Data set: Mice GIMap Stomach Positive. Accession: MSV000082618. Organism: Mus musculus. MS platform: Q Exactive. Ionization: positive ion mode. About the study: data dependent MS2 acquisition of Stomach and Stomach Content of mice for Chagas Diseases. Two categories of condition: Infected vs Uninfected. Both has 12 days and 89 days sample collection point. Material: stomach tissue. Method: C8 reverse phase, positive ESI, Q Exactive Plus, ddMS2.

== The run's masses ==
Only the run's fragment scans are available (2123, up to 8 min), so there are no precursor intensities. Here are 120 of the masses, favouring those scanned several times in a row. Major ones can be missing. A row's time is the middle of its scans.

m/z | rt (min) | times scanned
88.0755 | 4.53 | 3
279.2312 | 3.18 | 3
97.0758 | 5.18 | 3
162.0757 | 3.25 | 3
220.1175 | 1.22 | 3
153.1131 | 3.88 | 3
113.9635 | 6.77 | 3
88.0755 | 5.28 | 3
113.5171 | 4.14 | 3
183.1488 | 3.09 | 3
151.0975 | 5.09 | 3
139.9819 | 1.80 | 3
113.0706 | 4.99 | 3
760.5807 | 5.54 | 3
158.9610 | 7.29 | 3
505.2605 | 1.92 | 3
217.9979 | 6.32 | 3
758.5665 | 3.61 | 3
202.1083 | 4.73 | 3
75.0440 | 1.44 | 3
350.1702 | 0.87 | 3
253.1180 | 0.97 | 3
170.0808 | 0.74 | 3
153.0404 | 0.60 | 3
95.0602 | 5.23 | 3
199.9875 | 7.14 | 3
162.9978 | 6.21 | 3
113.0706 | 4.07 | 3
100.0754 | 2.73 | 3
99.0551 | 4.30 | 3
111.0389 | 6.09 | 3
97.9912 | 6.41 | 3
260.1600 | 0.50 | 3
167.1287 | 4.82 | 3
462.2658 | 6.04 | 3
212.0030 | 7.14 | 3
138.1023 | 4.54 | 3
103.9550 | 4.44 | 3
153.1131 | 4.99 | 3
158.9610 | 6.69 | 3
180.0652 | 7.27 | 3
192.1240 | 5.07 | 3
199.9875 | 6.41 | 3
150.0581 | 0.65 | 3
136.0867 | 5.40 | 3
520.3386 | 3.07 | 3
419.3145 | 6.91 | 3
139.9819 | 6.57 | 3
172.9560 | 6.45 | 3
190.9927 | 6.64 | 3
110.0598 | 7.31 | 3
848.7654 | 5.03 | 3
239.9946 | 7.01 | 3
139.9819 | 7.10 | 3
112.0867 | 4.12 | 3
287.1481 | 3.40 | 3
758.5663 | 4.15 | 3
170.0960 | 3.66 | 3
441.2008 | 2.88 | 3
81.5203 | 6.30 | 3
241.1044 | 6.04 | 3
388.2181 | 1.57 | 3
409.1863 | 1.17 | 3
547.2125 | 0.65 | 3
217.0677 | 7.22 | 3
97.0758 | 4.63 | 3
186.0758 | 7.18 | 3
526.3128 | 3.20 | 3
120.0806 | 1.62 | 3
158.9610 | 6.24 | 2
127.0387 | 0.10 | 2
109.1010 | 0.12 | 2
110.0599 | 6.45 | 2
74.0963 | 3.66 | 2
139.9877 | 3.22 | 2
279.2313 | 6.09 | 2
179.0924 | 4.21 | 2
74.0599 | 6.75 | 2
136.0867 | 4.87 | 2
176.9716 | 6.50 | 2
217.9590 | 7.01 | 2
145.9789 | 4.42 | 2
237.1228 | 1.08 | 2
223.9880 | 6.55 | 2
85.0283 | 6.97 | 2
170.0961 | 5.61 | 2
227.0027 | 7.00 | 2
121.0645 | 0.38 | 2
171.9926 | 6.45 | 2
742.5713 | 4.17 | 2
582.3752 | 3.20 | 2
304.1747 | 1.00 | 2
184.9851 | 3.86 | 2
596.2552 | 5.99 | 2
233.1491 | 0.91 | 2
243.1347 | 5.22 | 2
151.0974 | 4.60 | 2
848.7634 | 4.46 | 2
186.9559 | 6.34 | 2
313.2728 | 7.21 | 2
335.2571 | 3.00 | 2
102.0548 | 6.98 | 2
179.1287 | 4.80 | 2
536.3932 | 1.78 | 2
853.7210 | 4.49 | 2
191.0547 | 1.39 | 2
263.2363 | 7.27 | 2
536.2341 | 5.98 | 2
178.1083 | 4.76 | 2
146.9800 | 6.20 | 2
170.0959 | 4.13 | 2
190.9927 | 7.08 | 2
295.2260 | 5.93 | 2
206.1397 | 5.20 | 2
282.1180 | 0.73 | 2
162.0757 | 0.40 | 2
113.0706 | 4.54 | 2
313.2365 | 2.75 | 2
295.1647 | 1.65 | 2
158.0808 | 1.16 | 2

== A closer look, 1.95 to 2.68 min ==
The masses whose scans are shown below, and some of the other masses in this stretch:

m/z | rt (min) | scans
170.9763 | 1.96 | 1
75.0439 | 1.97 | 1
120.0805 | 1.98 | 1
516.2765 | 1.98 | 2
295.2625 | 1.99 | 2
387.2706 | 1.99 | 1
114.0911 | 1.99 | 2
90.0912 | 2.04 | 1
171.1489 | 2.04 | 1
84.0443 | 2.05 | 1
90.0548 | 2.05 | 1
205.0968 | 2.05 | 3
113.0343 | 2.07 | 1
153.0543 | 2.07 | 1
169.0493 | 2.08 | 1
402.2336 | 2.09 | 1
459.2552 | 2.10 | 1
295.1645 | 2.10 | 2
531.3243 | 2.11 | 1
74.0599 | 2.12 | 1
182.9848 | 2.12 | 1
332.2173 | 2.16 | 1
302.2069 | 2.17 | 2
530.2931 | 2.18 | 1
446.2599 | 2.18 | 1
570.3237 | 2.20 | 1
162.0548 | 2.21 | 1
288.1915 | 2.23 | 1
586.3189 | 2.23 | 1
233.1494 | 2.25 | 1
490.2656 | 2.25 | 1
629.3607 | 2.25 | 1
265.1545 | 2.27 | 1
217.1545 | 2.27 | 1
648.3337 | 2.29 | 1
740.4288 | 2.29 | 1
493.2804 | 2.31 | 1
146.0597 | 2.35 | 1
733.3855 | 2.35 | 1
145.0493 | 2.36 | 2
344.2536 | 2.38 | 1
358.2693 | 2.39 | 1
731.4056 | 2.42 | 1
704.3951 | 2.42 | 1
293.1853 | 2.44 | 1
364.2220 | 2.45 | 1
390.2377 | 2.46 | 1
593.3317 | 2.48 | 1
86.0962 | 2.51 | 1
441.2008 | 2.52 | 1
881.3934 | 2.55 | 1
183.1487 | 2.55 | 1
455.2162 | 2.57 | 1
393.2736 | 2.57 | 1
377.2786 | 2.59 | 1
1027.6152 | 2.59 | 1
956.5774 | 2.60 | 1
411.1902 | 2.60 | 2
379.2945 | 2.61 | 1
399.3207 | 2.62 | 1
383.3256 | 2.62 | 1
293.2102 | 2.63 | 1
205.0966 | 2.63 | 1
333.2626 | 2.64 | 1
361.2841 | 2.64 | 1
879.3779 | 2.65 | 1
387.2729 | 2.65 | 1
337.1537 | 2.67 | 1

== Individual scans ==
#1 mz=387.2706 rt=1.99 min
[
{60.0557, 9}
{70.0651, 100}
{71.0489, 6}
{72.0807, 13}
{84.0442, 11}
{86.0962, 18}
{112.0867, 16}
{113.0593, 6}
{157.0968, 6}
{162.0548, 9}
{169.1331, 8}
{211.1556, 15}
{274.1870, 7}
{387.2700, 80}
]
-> C17H35N6O4+; most likely C17H34N6O4 as [M+H]+. No structure assigned. Confidence 0.94. Likely class: Polypeptides.
Structure candidates for C17H34N6O4 [M+H]+, most likely first:
- Arg-Val-Ile, CCC(C)C(NC(=O)C(NC(=O)C(N)CCCN=C(N)N)C(C)C)C(=O)O: 0.17
- Arg-Val-Leu, CC(C)CC(NC(=O)C(NC(=O)C(N)CCCN=C(N)N)C(C)C)C(=O)O: 0.09
- something else: 0.74
Fragment ions:
- 387.2700 C17H35N6O4+ precursor
- 274.1870 C11H24N5O3+
- 211.1556 C10H19N4O+
- 169.1331 C9H17N2O+
- 162.0548 C9H8NO2+
- 157.0968 C7H13N2O2+
- 113.0593 C6H9O2+
- 112.0867 C5H10N3+
- 86.0962 C5H12N+
- 84.0442 C4H6NO+
- 72.0807 C4H10N+
- 71.0489 C4H7O+
- 70.0651 C4H8N+

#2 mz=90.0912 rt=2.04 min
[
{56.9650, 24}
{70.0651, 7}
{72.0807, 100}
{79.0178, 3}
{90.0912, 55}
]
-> Tentatively Dimethylethanolamine, CN(C)CCO or a related isomer (C4H11NO, [M+H]+). Confidence 0.51. Likely class: Organonitrogen compounds.
Structure candidates for C4H11NO [M+H]+, most likely first:
- Dimethylethanolamine, CN(C)CCO: 0.49
- something else: 0.51
Fragment ions:
- 90.0912 C4H12NO+ precursor
- 72.0807 C4H10N+

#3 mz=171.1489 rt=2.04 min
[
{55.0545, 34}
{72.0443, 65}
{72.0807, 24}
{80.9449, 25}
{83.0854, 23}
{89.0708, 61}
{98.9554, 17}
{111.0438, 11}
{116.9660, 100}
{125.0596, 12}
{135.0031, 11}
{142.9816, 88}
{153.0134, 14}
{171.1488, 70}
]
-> C9H19N2O+; most likely C9H18N2O as [M+H]+. No structure assigned.

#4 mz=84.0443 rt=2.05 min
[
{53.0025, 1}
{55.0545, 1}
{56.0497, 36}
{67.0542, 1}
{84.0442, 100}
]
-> C4H6NO+; most likely C4H5NO as [M+H]+. No structure assigned. Confidence 0.80.
Fragment ions:
- 84.0442 C4H6NO+ precursor
- 56.0497 C3H6N+

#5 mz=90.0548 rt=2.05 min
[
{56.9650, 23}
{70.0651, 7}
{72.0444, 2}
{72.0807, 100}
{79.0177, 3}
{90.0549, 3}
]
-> Composition C3H8NO2+; not identified further. Much of the strong signal is not assigned to this ion.

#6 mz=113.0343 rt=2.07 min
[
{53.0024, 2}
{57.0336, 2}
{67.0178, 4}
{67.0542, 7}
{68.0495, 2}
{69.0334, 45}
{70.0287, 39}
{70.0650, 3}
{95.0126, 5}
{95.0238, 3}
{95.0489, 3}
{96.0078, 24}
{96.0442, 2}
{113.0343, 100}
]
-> [M+H]+ of C4H4N2O2; best candidate, uncertain: Uracil, O=c1cc[nH]c(=O)[nH]1. Confidence 0.69. Likely class: Diazines.
Structure candidates for C4H4N2O2 [M+H]+, most likely first:
- Uracil, O=c1cc[nH]c(=O)[nH]1: 0.69
- something else: 0.31
Fragment ions:
- 113.0343 C4H5N2O2+ precursor
- 96.0078 C4H2NO2+
- 95.0238 C4H3N2O+
- 70.0287 C3H4NO+
- 57.0336 C3H5O+
- 53.0024 C3HO+

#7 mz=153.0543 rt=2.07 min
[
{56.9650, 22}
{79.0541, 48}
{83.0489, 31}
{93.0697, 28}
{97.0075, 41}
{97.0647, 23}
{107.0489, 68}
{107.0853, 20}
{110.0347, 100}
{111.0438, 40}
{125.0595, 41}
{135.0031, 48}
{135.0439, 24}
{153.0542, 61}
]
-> Composition C8H9O3+; not identified further. Confidence 1.00.
Fragment ions:
- 153.0542 C8H9O3+ precursor
- 135.0439 C8H7O2+
- 125.0595 C7H9O2+
- 111.0438 C6H7O2+
- 107.0489 C7H7O+
- 97.0647 C6H9O+
- 83.0489 C5H7O+
- 79.0541 C6H7+

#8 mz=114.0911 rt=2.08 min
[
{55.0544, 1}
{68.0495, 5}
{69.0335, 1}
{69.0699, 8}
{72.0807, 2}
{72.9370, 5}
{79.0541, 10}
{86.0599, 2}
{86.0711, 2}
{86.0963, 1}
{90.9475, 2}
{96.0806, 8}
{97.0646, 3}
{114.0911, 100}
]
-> [M+H]+ of C6H11NO; best candidate, uncertain: Caprolactam, OC1=NCCCCC1. Confidence 0.53.
Structure candidates, most likely first:
- Caprolactam, OC1=NCCCCC1 as [M+H]+: 0.53
- Aminocaproic acid, NCCCCCC(=O)O as [M+H-H2O]+: 0.04
- something else: 0.43
Fragment ions:
- 114.0911 C6H12NO+ precursor
- 97.0646 C6H9O+
- 96.0806 C6H10N+
- 86.0963 C5H12N+
- 86.0599 C4H8NO+
- 79.0541 C6H7+
- 72.0807 C4H10N+
- 69.0699 C5H9+
- 69.0335 C4H5O+
- 68.0495 C4H6N+
- 55.0544 C4H7+

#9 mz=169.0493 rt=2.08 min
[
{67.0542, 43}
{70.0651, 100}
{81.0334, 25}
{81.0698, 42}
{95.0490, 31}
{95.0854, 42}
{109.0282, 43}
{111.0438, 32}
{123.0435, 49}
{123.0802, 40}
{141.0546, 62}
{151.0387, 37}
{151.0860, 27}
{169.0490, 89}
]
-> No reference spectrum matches. Formula: undetermined. Losses from the precursor: H2O to 151.0387, CO to 141.0546, CH2O2 to 123.0435, C2H4O2 to 109.0282. Low-mass fragments fit 141.0546 C7H9O3+, 123.0435 C7H7O2+, 111.0438 C6H7O2+, 109.0282 C6H5O2+, 95.0490 C6H7O+, 81.0698 C6H9+, 81.0334 C5H5O+, 67.0542 C5H7+.

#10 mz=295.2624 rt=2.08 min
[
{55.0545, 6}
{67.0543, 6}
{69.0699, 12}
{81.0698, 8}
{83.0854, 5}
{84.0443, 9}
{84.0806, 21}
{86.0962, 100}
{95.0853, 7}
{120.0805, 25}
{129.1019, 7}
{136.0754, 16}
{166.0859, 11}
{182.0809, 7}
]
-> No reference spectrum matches. Formula: undetermined. Low-mass fragments fit 95.0853 C7H11+, 86.0962 C5H12N+, 84.0806 C5H10N+, 84.0443 C4H6NO+, 83.0854 C6H11+, 81.0698 C6H9+, 69.0699 C5H9+, 67.0543 C5H7+, 55.0545 C4H7+. Often a marker: 86.0962 (leucine or isoleucine immonium), 84.0806 (lysine or pipecolate immonium); isomers are possible.

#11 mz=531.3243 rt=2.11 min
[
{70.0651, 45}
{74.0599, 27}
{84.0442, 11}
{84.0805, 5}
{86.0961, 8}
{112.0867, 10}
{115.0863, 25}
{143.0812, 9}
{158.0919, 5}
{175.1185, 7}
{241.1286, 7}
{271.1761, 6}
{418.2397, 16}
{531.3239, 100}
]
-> C22H43N8O7+; most likely C22H42N8O7 as [M+H]+. No structure assigned. Confidence 0.93.
Structure candidates for C22H42N8O7 [M+H]+, most likely first:
- CC(C)CC(NC(=O)C(CCCNC(=N)N)NC(=O)C(NC(=O)C(C)NC(=O)C(C)N)C(C)O)C(=O)O (in silico): 0.08
- CCC(C)C(NC(=O)C(CCCNC(=N)N)NC(=O)C(NC(=O)C(C)NC(=O)C(C)N)C(C)O)C(=O)O (in silico): 0.04
- something else: 0.88
Fragment ions:
- 531.3239 C22H43N8O7+ precursor
- 418.2397 C16H32N7O6+
- 271.1761 C12H23N4O3+
- 175.1185 C6H15N4O2+
- 158.0919 C6H12N3O2+
- 143.0812 C6H11N2O2+
- 115.0863 C5H11N2O+
- 112.0867 C5H10N3+
- 86.0961 C5H12N+
- 84.0805 C5H10N+
- 84.0442 C4H6NO+
- 74.0599 C3H8NO+
- 70.0651 C4H8N+

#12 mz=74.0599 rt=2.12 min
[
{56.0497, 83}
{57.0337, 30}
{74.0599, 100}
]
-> [M+H]+ of C3H7NO; best candidate, uncertain: Aminoacetone, CC(=O)CN. Confidence 0.52.
Structure candidates for C3H7NO [M+H]+, most likely first:
- Aminoacetone, CC(=O)CN: 0.52
- something else: 0.48
Fragment ions:
- 74.0599 C3H8NO+ precursor
- 57.0337 C3H5O+
- 56.0497 C3H6N+

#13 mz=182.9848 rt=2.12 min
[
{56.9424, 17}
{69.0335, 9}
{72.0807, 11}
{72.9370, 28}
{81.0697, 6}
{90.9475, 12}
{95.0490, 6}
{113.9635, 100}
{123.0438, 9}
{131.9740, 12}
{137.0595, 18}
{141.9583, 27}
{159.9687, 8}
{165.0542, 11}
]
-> Likely inorganic or metal-containing ion. Confidence 0.80.

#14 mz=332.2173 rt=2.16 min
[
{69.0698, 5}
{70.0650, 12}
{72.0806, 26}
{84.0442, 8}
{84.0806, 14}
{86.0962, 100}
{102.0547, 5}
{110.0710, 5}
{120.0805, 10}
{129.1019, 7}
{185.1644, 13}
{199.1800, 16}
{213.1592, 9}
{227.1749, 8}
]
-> C15H30N3O5+; most likely C15H29N3O5 as [M+H]+. No structure assigned. Confidence 0.97. Likely class: Polypeptides.
Structure candidates for C15H29N3O5 [M+H]+, most likely first:
- Ile-Ile-Ser, CCC(C)C(N)C(=O)NC(C(=O)NC(CO)C(=O)O)C(C)CC: 0.09
- Ile-Leu-Ser, CCC(C)C(N)C(=O)NC(CC(C)C)C(=O)NC(CO)C(=O)O: 0.08
- Leu-Ile-Ser, CCC(C)C(NC(=O)C(N)CC(C)C)C(=O)NC(CO)C(=O)O: 0.07
- Leu-Leu-Ser, CC(C)CC(N)C(=O)NC(CC(C)C)C(=O)NC(CO)C(=O)O: 0.05
- something else: 0.71
Fragment ions:
- 227.1749 C12H23N2O2+
- 213.1592 C11H21N2O2+
- 199.1800 C11H23N2O+
- 185.1644 C10H21N2O+
- 129.1019 C6H13N2O+
- 120.0805 C8H10N+
- 110.0710 C5H8N3+
- 102.0547 C4H8NO2+
- 86.0962 C5H12N+
- 84.0806 C5H10N+
- 84.0442 C4H6NO+
- 72.0806 C4H10N+
- 70.0650 C4H8N+
- 69.0698 C5H9+

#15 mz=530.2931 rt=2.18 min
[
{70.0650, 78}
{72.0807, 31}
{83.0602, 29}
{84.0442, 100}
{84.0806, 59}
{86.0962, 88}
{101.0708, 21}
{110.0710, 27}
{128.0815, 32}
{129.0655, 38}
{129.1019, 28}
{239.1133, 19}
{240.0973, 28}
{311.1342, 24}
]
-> C22H40N7O8+; most likely C22H39N7O8 as [M+H]+. No structure assigned. This scan alone may not settle the call. Confidence 0.83.
Fragment ions:
- 311.1342 C13H19N4O5+
- 240.0973 C10H14N3O4+
- 239.1133 C10H15N4O3+
- 129.1019 C6H13N2O+
- 129.0655 C5H9N2O2+
- 128.0815 C5H10N3O+
- 110.0710 C5H8N3+
- 101.0708 C4H9N2O+
- 86.0962 C5H12N+
- 84.0806 C5H10N+
- 84.0442 C4H6NO+
- 83.0602 C4H7N2+
- 72.0807 C4H10N+
- 70.0650 C4H8N+

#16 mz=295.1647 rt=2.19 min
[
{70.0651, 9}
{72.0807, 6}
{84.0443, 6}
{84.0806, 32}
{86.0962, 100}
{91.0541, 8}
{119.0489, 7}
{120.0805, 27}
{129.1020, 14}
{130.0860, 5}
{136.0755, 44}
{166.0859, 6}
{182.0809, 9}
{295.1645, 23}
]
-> [M+H]+ of C15H22N2O4; probably H-Tyr-Leu-OH, CC(C)CC(NC(=O)C(N)Cc1ccc(O)cc1)C(=O)O or a near isomer. Confidence 0.74. Likely class: Carboxylic acids and derivatives.
Fragment ions:
- 295.1645 C15H23N2O4+ precursor
- 182.0809 C9H12NO3+
- 166.0859 C9H12NO2+
- 136.0755 C8H10NO+
- 130.0860 C6H12NO2+
- 129.1020 C6H13N2O+
- 120.0805 C8H10N+
- 119.0489 C8H7O+
- 91.0541 C7H7+
- 86.0962 C5H12N+
- 84.0806 C5H10N+
- 84.0443 C4H6NO+
- 72.0807 C4H10N+
- 70.0651 C4H8N+

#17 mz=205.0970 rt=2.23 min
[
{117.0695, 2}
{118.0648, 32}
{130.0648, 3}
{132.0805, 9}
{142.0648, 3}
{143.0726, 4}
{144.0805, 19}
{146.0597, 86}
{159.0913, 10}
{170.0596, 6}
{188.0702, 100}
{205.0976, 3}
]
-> C11H12N2O2, seen as [M+H]+. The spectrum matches Tryptophan, NC(Cc1c[nH]c2ccccc12)C(=O)O (MSI level 2).
Fragment ions:
- 205.0976 C11H13N2O2+ precursor
- 188.0702 C11H10NO2+
- 170.0596 C11H8NO+
- 159.0913 C10H11N2+ tryptophan immonium
- 146.0597 C9H8NO+
- 144.0805 C10H10N+
- 142.0648 C10H8N+
- 132.0805 C9H10N+
- 130.0648 C9H8N+ indolylmethyl (quinolinium)
- 118.0648 C8H8N+
- 117.0695 C9H9+

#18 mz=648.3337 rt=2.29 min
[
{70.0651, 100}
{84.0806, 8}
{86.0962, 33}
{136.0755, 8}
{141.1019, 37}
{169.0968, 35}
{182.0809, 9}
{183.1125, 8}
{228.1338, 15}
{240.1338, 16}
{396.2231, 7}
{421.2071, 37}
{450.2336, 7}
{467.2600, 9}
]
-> C30H46N7O9+; most likely C30H45N7O9 as [M+H]+. No structure assigned. Confidence 0.91. Likely class: Polypeptides.
Structure candidates for C30H45N7O9 [M+H]+, most likely first:
- CC(C)CC(N)C(=O)NC(CC(N)=O)C(=O)N1CCCC1C(=O)NC(C)C(=O)NC(C)C(=O)NC(Cc1ccc(O)cc1)C(=O)O (in silico): 0.15
- something else: 0.85
Fragment ions:
- 467.2600 C21H35N6O6+
- 450.2336 C21H32N5O6+
- 421.2071 C20H29N4O6+
- 240.1338 C11H18N3O3+
- 228.1338 C10H18N3O3+
- 183.1125 C9H15N2O2+
- 182.0809 C9H12NO3+
- 169.0968 C8H13N2O2+
- 141.1019 C7H13N2O+
- 136.0755 C8H10NO+
- 86.0962 C5H12N+
- 84.0806 C5H10N+
- 70.0651 C4H8N+

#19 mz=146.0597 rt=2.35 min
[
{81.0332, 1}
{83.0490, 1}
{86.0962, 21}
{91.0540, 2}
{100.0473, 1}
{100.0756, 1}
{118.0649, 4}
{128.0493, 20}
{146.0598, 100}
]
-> Composition C9H8NO+; not identified further. May be an in-source fragment. Confidence 1.00.
Fragment ions:
- 146.0598 C9H8NO+ precursor
- 128.0493 C9H6N+
- 118.0649 C8H8N+
- 91.0540 C7H7+

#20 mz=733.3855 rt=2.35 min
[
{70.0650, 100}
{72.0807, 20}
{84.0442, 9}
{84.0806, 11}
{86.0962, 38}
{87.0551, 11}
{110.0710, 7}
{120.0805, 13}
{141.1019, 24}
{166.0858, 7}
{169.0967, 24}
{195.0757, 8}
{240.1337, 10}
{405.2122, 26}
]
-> C34H53N8O10+; most likely C34H52N8O10 as [M+H]+. No structure assigned. Confidence 0.90. Likely class: Polypeptides.
Fragment ions:
- 240.1337 C11H18N3O3+
- 195.0757 C9H11N2O3+
- 169.0967 C8H13N2O2+
- 166.0858 C9H12NO2+
- 141.1019 C7H13N2O+
- 120.0805 C8H10N+
- 110.0710 C5H8N3+
- 87.0551 C3H7N2O+
- 86.0962 C5H12N+
- 84.0806 C5H10N+
- 84.0442 C4H6NO+
- 72.0807 C4H10N+
- 70.0650 C4H8N+

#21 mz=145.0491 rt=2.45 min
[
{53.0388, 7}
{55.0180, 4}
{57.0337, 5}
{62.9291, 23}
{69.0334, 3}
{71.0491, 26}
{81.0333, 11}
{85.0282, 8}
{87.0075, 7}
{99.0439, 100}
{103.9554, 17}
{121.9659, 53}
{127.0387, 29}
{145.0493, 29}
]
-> Composition C6H9O4+; not identified further. Confidence 0.99.
Fragment ions:
- 145.0493 C6H9O4+ precursor
- 127.0387 C6H7O3+
- 99.0439 C5H7O2+
- 87.0075 C3H3O3+
- 85.0282 C4H5O2+
- 81.0333 C5H5O+
- 71.0491 C4H7O+
- 57.0337 C3H5O+
- 55.0180 C3H3O+
- 53.0388 C4H5+

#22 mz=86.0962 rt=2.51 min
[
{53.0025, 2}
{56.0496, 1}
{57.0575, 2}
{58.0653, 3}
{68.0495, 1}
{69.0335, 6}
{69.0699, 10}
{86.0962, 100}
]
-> Composition C5H12N+; not identified further. May be an in-source fragment. Confidence 1.00.
Fragment ions:
- 86.0962 C5H12N+ precursor
- 69.0699 C5H9+
- 58.0653 C3H8N+
- 56.0496 C3H6N+

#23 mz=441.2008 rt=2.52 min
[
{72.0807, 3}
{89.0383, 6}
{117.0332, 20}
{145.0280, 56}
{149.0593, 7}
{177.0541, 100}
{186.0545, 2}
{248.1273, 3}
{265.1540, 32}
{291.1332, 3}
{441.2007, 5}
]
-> Formula C24H28N2O6, ion [M+H]+. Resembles Diferuloyl putrescine (COc1cc(C=CC(=O)NCCCCNC(=O)C=Cc2ccc(O)c(OC)c2)ccc1O) but not peak for peak; possibly an isomer. Compound class: Benzenoids / Phenols.
Fragment ions:
- 441.2007 C24H29N2O6+ precursor
- 291.1332 C15H19N2O4+
- 265.1540 C14H21N2O3+
- 248.1273 C14H18NO3+
- 177.0541 C10H9O3+
- 149.0593 C9H9O2+
- 145.0280 C9H5O2+
- 117.0332 C8H5O+

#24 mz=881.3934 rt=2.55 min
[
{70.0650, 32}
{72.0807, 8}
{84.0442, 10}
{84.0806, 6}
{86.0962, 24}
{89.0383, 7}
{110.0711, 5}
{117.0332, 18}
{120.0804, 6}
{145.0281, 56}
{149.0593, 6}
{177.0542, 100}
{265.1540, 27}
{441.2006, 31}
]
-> Comes out with scan 23, and together they fit one molecule, C24H28N2O6, as [M+H]+ there and [2M+H]+ here. [2M+H]+ of C24H28N2O6; best candidate, uncertain: Diferuloyl putrescine, COc1cc(C=CC(=O)NCCCCNC(=O)C=Cc2ccc(O)c(OC)c2)ccc1O. This ion alone may not settle the call. Confidence 0.61.
Fragment ions:
- 441.2006 C24H29N2O6+
- 265.1540 C14H21N2O3+
- 177.0542 C10H9O3+
- 149.0593 C9H9O2+
- 145.0281 C9H5O2+
- 120.0804 C8H10N+
- 117.0332 C8H5O+
- 110.0711 C5H8N3+
- 89.0383 C7H5+
- 86.0962 C5H12N+
- 84.0806 C5H10N+
- 84.0442 C4H6NO+
- 72.0807 C4H10N+
- 70.0650 C4H8N+

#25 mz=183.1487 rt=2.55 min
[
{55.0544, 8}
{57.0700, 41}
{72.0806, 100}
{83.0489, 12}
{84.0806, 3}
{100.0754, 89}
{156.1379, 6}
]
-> Composition C10H19N2O+; not identified further. Confidence 1.00.
Fragment ions:
- 156.1379 C9H18NO+
- 100.0754 C5H10NO+
- 83.0489 C5H7O+
- 72.0806 C4H10N+
- 57.0700 C4H9+
- 55.0544 C4H7+

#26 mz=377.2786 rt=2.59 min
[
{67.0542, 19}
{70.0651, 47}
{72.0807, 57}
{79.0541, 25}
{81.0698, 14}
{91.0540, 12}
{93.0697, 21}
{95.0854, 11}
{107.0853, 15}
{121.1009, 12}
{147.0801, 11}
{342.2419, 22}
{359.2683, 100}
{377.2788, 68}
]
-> C22H37N2O3+; most likely C22H36N2O3 as [M+H]+. No structure assigned. Confidence 0.75.
Fragment ions:
- 377.2788 C22H37N2O3+ precursor
- 359.2683 C22H35N2O2+
- 342.2419 C22H32NO2+
- 147.0801 C10H11O+
- 121.1009 C9H13+
- 107.0853 C8H11+
- 95.0854 C7H11+
- 93.0697 C7H9+
- 91.0540 C7H7+
- 81.0698 C6H9+
- 79.0541 C6H7+
- 72.0807 C4H10N+
- 70.0651 C4H8N+
- 67.0542 C5H7+

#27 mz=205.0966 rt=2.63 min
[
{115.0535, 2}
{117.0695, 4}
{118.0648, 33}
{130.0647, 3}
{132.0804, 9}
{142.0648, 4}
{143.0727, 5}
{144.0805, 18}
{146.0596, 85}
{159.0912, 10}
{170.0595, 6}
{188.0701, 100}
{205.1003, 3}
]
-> [M+H]+ of Tryptophan (C11H12N2O2); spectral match. c1ccc2[nH]cc(CC(N)C(=O)O)c2c1. Belongs to Organoheterocyclic compounds / Indoles and derivatives.
Fragment ions:
- 188.0701 C11H10NO2+
- 170.0595 C11H8NO+
- 159.0912 C10H11N2+ tryptophan immonium
- 146.0596 C9H8NO+
- 144.0805 C10H10N+
- 142.0648 C10H8N+
- 132.0804 C9H10N+
- 130.0647 C9H8N+ indolylmethyl (quinolinium)
- 118.0648 C8H8N+
- 117.0695 C9H9+
- 115.0535 C9H7+

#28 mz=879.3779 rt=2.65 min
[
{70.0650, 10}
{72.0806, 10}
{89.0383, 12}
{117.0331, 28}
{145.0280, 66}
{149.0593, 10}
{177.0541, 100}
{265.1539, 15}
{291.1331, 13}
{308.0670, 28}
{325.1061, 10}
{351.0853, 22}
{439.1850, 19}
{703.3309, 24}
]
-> C48H55N4O12+; most likely C48H54N4O12 as [M+H]+. No structure assigned. Confidence 0.96.
Structure candidates for C48H54N4O12 [M+H]+, most likely first:
- COc1cc(C=CC(=O)NCCCCNC(=O)C=Cc2cc(OC)c3c(c2)C(C(=O)NCCCCNC(=O)C=Cc2ccc(O)c(OC)c2)C(c2ccc(O)c(OC)c2)O3)ccc1O (in silico): 0.14
- something else: 0.86
Fragment ions:
- 703.3309 C38H47N4O9+
- 439.1850 C24H27N2O6+
- 351.0853 C20H15O6+
- 325.1061 C19H17O5+
- 291.1331 C15H19N2O4+
- 265.1539 C14H21N2O3+
- 177.0541 C10H9O3+
- 149.0593 C9H9O2+
- 145.0280 C9H5O2+
- 117.0331 C8H5O+
- 89.0383 C7H5+
- 72.0806 C4H10N+
- 70.0650 C4H8N+

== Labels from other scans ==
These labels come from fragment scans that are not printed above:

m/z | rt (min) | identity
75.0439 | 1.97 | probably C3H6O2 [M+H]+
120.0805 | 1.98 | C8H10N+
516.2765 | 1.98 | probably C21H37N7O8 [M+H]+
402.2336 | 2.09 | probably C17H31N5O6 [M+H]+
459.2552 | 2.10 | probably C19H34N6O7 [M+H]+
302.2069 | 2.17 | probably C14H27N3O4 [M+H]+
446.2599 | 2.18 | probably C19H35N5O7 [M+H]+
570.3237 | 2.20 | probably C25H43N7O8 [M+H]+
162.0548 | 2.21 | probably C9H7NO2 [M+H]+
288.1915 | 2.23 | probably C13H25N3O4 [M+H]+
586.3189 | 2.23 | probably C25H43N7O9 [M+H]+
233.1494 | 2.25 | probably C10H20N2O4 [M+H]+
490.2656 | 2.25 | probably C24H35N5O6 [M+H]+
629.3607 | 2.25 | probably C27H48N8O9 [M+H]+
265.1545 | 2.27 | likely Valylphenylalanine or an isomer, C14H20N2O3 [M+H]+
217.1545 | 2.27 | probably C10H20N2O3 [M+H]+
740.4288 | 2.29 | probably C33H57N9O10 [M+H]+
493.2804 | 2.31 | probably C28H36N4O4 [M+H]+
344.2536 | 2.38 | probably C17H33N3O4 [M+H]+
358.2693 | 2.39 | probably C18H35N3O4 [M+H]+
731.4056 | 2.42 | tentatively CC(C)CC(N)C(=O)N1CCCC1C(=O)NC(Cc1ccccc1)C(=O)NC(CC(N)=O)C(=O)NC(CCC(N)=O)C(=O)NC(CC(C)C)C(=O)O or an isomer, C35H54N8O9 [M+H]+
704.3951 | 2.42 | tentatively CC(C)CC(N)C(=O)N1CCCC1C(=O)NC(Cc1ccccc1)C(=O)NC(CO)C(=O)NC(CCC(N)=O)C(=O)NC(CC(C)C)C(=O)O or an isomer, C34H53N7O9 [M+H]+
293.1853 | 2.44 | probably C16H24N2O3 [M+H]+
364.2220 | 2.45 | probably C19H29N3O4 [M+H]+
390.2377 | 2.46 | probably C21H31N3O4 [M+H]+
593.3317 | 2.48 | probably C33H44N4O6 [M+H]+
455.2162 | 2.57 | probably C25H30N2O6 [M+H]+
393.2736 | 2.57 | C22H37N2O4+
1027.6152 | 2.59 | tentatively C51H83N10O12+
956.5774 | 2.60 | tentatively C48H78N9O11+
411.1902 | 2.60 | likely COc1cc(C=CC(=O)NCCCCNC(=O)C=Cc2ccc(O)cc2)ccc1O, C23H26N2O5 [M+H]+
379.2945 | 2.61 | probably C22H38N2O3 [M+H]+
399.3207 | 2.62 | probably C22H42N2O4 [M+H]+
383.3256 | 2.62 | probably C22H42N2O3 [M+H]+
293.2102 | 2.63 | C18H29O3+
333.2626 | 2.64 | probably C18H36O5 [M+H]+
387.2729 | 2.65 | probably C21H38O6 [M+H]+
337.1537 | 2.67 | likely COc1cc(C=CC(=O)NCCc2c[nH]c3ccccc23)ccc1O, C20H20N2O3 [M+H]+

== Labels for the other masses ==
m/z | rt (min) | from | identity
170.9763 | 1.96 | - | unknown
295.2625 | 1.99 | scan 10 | unknown
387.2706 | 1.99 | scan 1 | probably C17H34N6O4 [M+H]+
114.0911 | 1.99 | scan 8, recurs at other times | tentatively Caprolactam, C6H11NO [M+H]+, usually a lab contaminant (perhaps background, or a peak's tail)
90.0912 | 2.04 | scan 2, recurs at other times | tentatively Dimethylethanolamine or an isomer, C4H11NO [M+H]+ (perhaps background, or a peak's tail)
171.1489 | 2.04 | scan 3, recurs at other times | probably C9H18N2O [M+H]+ (perhaps background, or a peak's tail)
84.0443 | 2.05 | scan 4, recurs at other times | probably C4H5NO [M+H]+ (perhaps background, or a peak's tail)
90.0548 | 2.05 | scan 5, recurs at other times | probably C3H8NO2+ (the spectrum may be mixed) (perhaps background, or a peak's tail)
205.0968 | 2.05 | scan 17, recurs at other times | putatively Tryptophan, C11H12N2O2 [M+H]+ (perhaps background, or a peak's tail)
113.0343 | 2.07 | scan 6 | tentatively Uracil, C4H4N2O2 [M+H]+
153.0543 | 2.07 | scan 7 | C8H9O3+
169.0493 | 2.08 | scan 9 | unknown
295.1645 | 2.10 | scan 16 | likely H-Tyr-Leu-OH or an isomer, C15H22N2O4 [M+H]+
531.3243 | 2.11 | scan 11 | probably C22H42N8O7 [M+H]+
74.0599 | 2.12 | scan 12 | tentatively Aminoacetone, C3H7NO [M+H]+
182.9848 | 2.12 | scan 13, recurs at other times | probably an inorganic or metal-containing ion (perhaps background, or a peak's tail)
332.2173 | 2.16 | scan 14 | probably C15H29N3O5 [M+H]+
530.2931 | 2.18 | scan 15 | probably C22H39N7O8 [M+H]+
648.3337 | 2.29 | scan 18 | probably C30H45N7O9 [M+H]+
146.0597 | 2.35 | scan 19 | C9H8NO+
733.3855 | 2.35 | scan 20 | probably C34H52N8O10 [M+H]+
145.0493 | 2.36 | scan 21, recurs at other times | C6H9O4+ (perhaps background, or a peak's tail)
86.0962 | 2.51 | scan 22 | C5H12N+
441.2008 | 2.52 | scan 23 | tentatively Diferuloyl putrescine or an isomer, C24H28N2O6 [M+H]+
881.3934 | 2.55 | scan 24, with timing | probably [2M+H]+ of the molecule that gives 441.2008 (tentatively Diferuloyl putrescine or an isomer)
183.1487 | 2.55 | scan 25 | C10H19N2O+
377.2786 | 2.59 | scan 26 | probably C22H36N2O3 [M+H]+
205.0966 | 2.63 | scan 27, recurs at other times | putatively Tryptophan, C11H12N2O2 [M+H]+ (perhaps background, or a peak's tail)
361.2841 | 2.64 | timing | probably [M+H-H2O]+ of the molecule that gives 379.2945 (C22H38N2O3)
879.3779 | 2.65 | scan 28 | probably C48H54N4O12 [M+H]+

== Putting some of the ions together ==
- At 2.52 min, 2 masses probably come from one molecule, tentatively Diferuloyl putrescine or an isomer (C24H28N2O6): 441.2008 [M+H]+ and 881.3934 [2M+H]+.
- At 2.61 min, 2 masses probably come from one molecule, C22H38N2O3: 379.2945 [M+H]+ and 361.2841 [M+H-H2O]+.